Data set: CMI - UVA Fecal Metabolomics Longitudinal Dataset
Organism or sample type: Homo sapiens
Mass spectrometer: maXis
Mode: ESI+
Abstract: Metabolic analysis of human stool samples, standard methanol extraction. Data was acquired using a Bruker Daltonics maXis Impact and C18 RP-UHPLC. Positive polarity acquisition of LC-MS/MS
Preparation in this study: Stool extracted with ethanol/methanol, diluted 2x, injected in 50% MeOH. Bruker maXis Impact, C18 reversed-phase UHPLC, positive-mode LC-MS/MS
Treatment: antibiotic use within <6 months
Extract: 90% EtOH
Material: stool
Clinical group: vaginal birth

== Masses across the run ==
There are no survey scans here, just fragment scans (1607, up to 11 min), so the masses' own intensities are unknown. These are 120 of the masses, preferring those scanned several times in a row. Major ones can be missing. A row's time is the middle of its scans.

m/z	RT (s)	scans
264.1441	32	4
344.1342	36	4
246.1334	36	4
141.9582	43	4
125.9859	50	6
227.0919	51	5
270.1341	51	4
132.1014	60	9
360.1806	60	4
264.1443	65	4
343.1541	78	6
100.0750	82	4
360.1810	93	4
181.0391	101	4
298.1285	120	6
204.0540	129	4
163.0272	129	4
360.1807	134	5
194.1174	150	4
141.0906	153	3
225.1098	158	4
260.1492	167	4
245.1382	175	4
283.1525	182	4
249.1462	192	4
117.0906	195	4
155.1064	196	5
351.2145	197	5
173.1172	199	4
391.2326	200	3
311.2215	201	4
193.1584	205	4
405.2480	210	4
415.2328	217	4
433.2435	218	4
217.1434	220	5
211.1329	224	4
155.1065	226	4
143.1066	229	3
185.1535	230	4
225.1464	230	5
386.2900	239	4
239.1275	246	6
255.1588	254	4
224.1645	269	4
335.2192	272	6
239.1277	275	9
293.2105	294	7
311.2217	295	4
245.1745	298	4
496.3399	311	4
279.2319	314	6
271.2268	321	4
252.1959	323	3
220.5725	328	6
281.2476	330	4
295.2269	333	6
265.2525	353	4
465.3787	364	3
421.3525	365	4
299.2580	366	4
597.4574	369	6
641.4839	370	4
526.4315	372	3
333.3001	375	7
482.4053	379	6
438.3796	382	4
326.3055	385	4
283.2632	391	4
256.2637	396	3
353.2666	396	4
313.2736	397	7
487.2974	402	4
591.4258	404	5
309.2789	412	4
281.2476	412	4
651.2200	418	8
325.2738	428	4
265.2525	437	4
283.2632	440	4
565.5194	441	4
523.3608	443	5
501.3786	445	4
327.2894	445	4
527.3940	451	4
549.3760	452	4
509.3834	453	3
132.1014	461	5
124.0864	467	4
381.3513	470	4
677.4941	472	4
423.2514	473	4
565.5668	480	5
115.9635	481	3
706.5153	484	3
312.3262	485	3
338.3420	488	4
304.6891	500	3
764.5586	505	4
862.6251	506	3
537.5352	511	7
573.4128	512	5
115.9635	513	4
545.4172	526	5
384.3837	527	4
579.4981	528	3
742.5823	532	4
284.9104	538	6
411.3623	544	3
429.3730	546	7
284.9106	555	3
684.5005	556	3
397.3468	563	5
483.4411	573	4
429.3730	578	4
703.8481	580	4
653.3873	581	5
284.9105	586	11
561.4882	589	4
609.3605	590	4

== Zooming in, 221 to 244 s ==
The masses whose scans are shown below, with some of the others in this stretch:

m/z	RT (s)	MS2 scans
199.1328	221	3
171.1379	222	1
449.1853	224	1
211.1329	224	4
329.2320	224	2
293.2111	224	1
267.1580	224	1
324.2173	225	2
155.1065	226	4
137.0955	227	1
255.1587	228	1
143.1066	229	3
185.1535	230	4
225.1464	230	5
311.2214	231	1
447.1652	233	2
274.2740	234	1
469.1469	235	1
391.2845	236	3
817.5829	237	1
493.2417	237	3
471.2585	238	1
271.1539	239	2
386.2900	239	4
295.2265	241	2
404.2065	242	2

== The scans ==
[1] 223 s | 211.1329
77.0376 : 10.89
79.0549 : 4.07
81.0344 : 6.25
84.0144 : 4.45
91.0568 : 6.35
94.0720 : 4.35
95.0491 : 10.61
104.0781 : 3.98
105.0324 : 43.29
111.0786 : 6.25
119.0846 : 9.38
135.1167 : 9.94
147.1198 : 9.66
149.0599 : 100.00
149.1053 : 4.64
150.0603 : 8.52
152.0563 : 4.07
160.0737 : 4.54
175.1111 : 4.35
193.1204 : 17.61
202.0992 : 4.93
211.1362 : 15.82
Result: Ion formula C12H19O3+; adduct and structure open.
Peaks:
- 77.0376: C6H5+
- 95.0491: C6H7O+
- 105.0324: C7H5O+
- 119.0846: C9H11+ (C3H8O3 lost)
- 135.1167: C10H15+ (C2H4O3 lost)
- 149.0599: C9H9O2+
- 175.1111: C12H15O+ (2 H2O lost)

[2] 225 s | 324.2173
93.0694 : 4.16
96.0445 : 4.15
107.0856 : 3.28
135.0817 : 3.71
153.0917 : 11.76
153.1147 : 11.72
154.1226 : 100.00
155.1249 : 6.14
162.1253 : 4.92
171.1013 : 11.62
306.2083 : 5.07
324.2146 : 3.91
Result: Ion formula C18H30NO4+; adduct and structure open.
Peaks:
- 93.0694: C7H9+
- 96.0445: C5H6NO+
- 154.1226: C9H16NO+
- 171.1013: C9H15O3+
- 324.2146: C18H30NO4+ (precursor)

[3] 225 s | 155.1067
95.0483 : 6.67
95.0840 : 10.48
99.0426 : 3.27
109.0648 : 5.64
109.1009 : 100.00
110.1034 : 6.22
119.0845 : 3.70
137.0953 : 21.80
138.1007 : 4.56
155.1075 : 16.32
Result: Ion formula C9H15O2+; adduct and structure open.
Peaks:
- 95.0483: C6H7O+ (C3H8O lost)
- 109.0648: C7H9O+ (C2H6O lost)
- 109.1009: C8H13+ (CH2O2 lost)
- 137.0953: C9H13O+ (H2O lost)
- 155.1075: C9H15O2+ (precursor)

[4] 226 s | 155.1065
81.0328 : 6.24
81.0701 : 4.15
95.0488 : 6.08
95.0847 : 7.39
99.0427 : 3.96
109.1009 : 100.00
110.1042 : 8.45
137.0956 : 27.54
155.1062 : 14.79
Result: Ion formula C9H15O2+; adduct and structure open.
Peaks:
- 81.0328: C5H5O+ (C4H10O lost)
- 81.0701: C6H9+ (C3H6O2 lost)
- 95.0488: C6H7O+ (C3H8O lost)
- 95.0847: C7H11+ (C2H4O2 lost)
- 109.1009: C8H13+ (CH2O2 lost)
- 137.0956: C9H13O+ (H2O lost)
- 155.1062: C9H15O2+ (precursor)

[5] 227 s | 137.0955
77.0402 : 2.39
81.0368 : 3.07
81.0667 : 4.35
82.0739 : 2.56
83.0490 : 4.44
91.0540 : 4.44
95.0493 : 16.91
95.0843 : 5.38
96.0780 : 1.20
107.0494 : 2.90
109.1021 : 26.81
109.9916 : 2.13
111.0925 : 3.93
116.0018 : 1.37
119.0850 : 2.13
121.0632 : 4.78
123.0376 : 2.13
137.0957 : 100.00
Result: Ion formula C9H13O+; adduct and structure open. A better scan would help confirm this.

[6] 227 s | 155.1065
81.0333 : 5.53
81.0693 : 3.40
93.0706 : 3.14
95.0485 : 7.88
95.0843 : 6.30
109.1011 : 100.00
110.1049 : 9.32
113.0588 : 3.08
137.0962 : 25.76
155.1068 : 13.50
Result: C9H15O2+; most likely C9H14O2 as [M+H]+. No structure assigned.
Peaks:
- 81.0333: C5H5O+ (C4H10O lost)
- 95.0485: C6H7O+ (C3H8O lost)
- 95.0843: C7H11+ (C2H4O2 lost)
- 109.1011: C8H13+ (CH2O2 lost)
- 137.0962: C9H13O+ (H2O lost)
- 155.1068: C9H15O2+ (precursor)
Ranked candidates for C9H14O2 [M+H]+:
- 2-nonen-4-olide, CCCCCC1C=CC(=O)O1 43%
- 2-butan-2-yl-2,3-dihydropyran-6-one, CCC(C)C1CC=CC(=O)O1 5%
- 2-butyl-3-methyl-2H-furan-5-one, CCCCC1OC(=O)C=C1C 3%
- not listed 49%

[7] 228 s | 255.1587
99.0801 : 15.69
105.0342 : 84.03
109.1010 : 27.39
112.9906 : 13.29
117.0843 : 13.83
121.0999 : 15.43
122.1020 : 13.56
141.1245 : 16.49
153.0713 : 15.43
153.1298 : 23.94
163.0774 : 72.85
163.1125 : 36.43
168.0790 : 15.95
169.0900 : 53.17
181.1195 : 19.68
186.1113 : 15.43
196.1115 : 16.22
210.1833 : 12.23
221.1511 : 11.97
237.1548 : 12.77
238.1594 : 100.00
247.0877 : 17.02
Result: Tentative composition C14H23O4+. A better scan would help confirm this. Much of the strong signal is not assigned to this ion.

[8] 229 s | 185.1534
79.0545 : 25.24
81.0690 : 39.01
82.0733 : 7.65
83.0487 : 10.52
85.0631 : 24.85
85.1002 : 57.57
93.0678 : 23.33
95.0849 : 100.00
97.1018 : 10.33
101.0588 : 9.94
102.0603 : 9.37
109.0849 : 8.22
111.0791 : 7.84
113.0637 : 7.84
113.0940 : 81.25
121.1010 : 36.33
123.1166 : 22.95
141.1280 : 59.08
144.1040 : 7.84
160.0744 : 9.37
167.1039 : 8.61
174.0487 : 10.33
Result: C11H21O2+; most likely C11H20O2 as [M+H]+. No structure assigned. A better scan would help confirm this.
Peaks:
- 79.0545: C6H7+
- 81.0690: C6H9+
- 83.0487: C5H7O+
- 85.1002: C6H13+
- 95.0849: C7H11+ (C4H10O2 lost)
- 97.1018: C7H13+ (C4H8O2 lost)
- 101.0588: C5H9O2+ (C6H12 lost)
- 111.0791: C7H11O+ (C4H10O lost)
- 121.1010: C9H13+
- 123.1166: C9H15+ (C2H6O2 lost)
Ranked candidates for C11H20O2 [M+H]+:
- Ethyl 3-cyclohexylpropanoate, CCOC(=O)CCC1CCCCC1 9%
- 2,3,6-trimethyl-1,4-dioxaspiro[4.5]decane, CC1OC2(CCCCC2C)OC1C 5%
- 5-oxoundecanal, CCCCCCC(=O)CCCC=O 4%
- not listed 82%

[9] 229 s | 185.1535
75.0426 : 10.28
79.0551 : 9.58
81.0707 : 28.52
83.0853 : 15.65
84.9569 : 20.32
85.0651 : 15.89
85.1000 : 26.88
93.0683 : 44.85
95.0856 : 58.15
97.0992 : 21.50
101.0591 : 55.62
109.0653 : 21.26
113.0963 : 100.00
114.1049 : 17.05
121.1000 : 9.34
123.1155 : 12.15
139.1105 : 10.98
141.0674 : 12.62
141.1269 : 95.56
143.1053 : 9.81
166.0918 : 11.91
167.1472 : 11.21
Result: Ion formula C11H21O2+; adduct and structure open.
Peaks:
- 83.0853: C6H11+
- 85.0651: C5H9O+
- 85.1000: C6H13+
- 95.0856: C7H11+ (C4H10O2 lost)
- 101.0591: C5H9O2+ (C6H12 lost)
- 113.0963: C7H13O+ (C4H8O lost)
- 121.1000: C9H13+
- 123.1155: C9H15+ (C2H6O2 lost)
- 139.1105: C9H15O+ (C2H6O lost)
- 141.1269: C9H17O+ (C2H4O lost)
- 143.1053: C8H15O2+ (C3H6 lost)
Ranked candidates for C11H20O2 [M+H]+:
- Ethyl 3-cyclohexylpropanoate, CCOC(=O)CCC1CCCCC1 7%
- 1-[(2R,3S,6S)-3,6-dimethyloxan-2-yl]butan-2-one, CCC(=O)CC1OC(C)CCC1C 5%
- 2-(3-methylbut-3-enyl)-2-propan-2-yl-1,3-dioxolane, C=C(C)CCC1(C(C)C)OCCO1 4%
- not listed 84%

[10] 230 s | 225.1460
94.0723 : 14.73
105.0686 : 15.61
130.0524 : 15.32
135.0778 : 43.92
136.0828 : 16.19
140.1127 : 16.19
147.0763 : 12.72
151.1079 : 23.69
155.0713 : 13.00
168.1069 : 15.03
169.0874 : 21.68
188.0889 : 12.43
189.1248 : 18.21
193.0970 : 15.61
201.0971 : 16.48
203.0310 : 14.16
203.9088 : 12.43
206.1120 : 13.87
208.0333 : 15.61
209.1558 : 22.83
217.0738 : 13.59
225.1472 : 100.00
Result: Precursor loses 2 H2O to 189.1248. No formula scored well. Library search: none.

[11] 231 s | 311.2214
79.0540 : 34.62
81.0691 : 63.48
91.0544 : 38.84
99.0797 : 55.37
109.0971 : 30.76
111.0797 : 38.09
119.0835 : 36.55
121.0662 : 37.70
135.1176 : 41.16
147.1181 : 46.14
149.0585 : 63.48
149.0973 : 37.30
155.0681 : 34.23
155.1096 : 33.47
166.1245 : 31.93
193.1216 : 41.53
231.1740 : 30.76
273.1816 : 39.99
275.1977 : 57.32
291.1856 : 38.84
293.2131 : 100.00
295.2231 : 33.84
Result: C18H31O4+; most likely C18H30O4 as [M+H]+. No structure assigned.

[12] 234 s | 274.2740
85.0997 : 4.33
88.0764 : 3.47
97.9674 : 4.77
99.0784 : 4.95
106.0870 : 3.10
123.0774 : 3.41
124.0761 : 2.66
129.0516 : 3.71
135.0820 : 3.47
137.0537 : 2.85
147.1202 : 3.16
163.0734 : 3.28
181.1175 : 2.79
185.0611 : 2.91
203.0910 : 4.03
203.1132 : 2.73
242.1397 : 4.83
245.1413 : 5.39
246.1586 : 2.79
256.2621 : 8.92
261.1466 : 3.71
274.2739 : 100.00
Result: Ion formula C16H36NO2+; adduct and structure open.

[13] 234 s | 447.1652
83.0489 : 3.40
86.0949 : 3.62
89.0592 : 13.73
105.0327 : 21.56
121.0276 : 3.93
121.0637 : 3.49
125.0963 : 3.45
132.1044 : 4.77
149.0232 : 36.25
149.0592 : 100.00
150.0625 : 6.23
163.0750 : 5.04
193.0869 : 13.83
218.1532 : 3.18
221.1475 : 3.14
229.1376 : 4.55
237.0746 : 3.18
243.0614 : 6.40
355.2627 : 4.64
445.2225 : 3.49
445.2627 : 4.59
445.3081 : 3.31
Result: Tentative composition C23H27O9+. Likely class: Benzene and substituted derivatives.
Peaks:
- 89.0592: C4H9O2+
- 105.0327: C7H5O+
- 149.0232: C8H5O3+
- 149.0592: C9H9O2+
- 163.0750: C10H11O2+
Ranked candidates for C23H26O9 [M+H]+:
- O=C(OCCOCCOCCOCCOC(=O)c1ccccc1C(=O)O)c1ccccc1 (in silico) 13%
- O=C(OCCOCCOC(=O)c1ccccc1C(=O)OCCOCCO)c1ccccc1 (in silico) 6%
- not listed 81%

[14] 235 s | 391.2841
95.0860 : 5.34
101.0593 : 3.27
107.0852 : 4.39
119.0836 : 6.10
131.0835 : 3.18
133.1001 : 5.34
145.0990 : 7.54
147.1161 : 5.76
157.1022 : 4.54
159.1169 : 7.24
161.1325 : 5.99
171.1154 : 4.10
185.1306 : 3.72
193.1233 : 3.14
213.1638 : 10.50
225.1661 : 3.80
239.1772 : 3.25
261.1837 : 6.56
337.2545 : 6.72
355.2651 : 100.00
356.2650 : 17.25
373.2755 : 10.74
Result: Ion formula C24H39O4+; adduct and structure open. A better scan would help confirm this.

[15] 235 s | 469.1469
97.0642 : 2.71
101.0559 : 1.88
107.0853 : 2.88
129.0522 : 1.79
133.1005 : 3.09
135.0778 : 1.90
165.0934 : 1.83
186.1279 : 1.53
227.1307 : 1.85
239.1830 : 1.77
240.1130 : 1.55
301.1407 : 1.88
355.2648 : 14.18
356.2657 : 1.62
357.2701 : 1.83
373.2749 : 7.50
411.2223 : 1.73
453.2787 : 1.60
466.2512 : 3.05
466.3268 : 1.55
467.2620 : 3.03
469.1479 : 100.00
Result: By mass alone: 133.1005 C10H13+, 107.0853 C8H11+, 97.0642 C6H9O+. No formula scored well. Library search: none.

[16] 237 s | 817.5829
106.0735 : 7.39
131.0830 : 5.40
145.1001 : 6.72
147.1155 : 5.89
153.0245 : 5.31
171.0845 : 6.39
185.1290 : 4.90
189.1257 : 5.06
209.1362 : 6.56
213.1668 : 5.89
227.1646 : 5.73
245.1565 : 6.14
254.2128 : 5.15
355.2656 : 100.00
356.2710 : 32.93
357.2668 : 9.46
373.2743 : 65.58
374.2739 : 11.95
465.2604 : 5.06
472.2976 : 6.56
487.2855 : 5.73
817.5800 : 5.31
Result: Ion formula C48H81O10+; adduct and structure open. A better scan would help confirm this.

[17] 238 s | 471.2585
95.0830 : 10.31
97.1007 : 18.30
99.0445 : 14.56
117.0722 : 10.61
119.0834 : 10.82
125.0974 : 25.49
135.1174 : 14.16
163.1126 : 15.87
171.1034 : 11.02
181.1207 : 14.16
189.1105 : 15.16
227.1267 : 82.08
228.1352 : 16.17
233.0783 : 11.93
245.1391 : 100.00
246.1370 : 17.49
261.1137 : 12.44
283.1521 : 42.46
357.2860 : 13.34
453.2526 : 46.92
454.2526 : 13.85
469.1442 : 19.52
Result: Ion formula C24H39O9+; adduct and structure open. A better scan would help confirm this.

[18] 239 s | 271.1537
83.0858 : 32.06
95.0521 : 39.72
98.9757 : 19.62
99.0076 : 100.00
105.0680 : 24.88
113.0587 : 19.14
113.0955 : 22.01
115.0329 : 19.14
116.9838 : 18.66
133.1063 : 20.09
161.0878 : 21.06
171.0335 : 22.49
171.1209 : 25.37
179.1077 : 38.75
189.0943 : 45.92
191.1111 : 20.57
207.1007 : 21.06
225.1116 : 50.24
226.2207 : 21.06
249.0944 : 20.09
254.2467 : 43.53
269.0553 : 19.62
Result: Tentative composition C14H23O5+. Much of the strong signal is not assigned to this ion.

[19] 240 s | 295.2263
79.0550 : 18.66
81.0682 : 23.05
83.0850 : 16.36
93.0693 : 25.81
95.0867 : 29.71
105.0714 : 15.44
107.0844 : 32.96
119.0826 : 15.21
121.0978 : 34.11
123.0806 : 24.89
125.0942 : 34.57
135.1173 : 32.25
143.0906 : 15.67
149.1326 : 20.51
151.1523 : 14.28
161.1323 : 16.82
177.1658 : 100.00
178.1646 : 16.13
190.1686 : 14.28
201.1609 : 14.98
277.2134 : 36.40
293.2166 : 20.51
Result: Tentative composition C18H31O3+. Much of the strong signal is not assigned to this ion.

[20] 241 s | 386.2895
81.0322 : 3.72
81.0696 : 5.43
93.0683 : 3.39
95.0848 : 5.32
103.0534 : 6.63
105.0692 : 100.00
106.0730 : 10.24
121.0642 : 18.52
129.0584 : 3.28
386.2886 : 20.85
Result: Tentative composition C21H40NO5+.
Peaks:
- 81.0696: C6H9+
- 95.0848: C7H11+
- 103.0534: C8H7+
- 105.0692: C8H9+
- 121.0642: C8H9O+
- 386.2886: C21H40NO5+ (precursor)

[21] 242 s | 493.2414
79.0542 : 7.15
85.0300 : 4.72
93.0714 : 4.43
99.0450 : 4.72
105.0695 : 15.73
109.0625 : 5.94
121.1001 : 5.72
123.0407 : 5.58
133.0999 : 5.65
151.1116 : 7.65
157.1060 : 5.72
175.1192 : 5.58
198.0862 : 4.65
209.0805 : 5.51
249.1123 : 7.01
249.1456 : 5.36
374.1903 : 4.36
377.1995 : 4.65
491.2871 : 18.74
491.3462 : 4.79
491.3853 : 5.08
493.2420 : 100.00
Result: By mass alone: 151.1116 C10H15O+, 121.1001 C9H13+, 105.0695 C8H9+, 79.0542 C6H7+. No formula scored well. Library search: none.

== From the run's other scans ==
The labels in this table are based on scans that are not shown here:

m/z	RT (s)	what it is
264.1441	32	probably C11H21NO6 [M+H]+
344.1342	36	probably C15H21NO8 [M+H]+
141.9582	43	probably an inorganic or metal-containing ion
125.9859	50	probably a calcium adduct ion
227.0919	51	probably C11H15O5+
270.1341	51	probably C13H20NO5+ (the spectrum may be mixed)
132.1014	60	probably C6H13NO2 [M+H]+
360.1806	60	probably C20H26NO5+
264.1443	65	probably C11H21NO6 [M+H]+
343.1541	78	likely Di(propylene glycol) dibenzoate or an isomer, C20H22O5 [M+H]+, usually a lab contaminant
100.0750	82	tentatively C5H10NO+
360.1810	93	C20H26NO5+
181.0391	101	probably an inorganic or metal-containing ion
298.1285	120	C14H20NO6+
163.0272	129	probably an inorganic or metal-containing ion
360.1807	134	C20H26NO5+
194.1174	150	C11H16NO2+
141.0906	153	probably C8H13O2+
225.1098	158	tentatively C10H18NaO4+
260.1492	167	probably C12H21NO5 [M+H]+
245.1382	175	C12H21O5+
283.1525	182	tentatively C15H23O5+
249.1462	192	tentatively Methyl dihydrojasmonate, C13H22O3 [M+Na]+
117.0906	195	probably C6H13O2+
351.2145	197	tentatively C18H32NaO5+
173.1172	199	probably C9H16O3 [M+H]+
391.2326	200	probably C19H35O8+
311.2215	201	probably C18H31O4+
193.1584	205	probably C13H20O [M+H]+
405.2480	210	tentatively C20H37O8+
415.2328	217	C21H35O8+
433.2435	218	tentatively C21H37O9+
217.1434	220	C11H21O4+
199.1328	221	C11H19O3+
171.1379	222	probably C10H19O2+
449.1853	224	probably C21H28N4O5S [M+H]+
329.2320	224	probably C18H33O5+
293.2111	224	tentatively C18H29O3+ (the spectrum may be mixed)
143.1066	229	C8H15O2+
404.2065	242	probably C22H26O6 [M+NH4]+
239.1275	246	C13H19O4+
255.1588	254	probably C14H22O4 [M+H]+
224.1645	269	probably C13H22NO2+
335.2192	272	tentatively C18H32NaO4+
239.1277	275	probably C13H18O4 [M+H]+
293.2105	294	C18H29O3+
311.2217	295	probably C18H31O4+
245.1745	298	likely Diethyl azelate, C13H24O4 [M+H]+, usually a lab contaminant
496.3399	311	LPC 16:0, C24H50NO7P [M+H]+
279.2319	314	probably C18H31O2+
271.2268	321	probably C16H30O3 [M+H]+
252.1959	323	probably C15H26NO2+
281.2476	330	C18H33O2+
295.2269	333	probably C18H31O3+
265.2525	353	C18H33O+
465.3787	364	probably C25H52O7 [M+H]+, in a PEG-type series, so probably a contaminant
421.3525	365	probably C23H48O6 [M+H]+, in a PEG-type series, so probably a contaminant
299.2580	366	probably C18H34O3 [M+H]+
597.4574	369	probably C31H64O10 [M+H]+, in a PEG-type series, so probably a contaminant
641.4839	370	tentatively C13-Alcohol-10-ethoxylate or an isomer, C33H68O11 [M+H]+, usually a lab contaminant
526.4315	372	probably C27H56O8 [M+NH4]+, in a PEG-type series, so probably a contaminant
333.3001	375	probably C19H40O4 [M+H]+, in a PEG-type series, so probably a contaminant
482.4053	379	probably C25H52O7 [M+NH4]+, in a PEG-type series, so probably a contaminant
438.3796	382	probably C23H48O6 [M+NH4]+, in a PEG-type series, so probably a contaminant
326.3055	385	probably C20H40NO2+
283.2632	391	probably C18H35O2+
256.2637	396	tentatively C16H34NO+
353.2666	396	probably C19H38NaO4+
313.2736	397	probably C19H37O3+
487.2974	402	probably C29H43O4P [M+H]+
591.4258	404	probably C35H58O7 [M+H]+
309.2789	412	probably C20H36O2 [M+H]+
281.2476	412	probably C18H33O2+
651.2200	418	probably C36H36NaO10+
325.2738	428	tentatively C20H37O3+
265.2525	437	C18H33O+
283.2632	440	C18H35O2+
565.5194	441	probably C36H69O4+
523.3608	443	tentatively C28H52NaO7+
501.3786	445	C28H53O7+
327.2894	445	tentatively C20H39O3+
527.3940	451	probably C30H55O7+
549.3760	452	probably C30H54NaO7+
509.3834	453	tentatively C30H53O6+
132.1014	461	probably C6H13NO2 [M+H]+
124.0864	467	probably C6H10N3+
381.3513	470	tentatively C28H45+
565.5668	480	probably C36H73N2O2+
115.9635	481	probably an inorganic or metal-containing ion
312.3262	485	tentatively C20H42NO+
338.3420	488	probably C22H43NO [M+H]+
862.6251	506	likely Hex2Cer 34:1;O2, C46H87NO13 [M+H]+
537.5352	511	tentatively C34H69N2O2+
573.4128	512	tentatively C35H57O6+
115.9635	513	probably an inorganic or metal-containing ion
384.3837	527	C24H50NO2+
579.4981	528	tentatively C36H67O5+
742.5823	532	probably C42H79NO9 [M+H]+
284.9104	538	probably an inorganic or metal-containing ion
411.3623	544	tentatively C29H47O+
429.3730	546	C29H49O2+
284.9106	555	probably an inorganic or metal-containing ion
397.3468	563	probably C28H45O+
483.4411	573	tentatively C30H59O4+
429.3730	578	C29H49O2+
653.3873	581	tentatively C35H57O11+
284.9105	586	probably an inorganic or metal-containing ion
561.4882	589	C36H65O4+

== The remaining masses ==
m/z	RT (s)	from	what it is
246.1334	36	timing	probably [M+H-H2O]+ of the molecule that gives 264.1441 (C11H21NO6)
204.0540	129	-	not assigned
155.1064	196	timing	probably [M+H-H2O]+ of the molecule that gives 173.1172 (C9H16O3)
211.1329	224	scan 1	C12H19O3+
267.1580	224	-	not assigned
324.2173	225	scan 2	C18H30NO4+
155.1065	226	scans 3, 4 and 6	probably C9H14O2 [M+H]+
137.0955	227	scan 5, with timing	probably [M+H-H2O]+ of the molecule that gives 155.1065 (C9H14O2)
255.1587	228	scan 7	tentatively C14H23O4+ (the spectrum may be mixed)
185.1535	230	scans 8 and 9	probably C11H20O2 [M+H]+
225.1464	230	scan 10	not assigned
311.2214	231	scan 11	probably C18H30O4 [M+H]+
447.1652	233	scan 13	tentatively C23H27O9+
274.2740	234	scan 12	probably C16H36NO2+
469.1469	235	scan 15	not assigned
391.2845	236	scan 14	probably C24H39O4+
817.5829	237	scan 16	probably C48H81O10+
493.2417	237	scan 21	not assigned
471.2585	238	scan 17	probably C24H39O9+
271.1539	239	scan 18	tentatively C14H23O5+ (the spectrum may be mixed)
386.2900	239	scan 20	tentatively C21H40NO5+
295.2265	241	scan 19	tentatively C18H31O3+ (the spectrum may be mixed)
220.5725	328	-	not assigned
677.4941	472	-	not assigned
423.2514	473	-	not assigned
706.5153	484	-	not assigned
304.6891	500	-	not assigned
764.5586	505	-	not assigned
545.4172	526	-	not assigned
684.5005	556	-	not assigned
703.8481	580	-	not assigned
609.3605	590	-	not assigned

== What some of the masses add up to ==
- At 32 s, 2 masses probably come from one molecule, C11H21NO6: 264.1441 [M+H]+ and 246.1334 [M+H-H2O]+.
- At 199 s, 2 masses probably come from one molecule, C9H16O3: 173.1172 [M+H]+ and 155.1064 [M+H-H2O]+.
- At 226 s, 2 masses probably come from one molecule, C9H14O2: 155.1065 [M+H]+ and 137.0955 [M+H-H2O]+.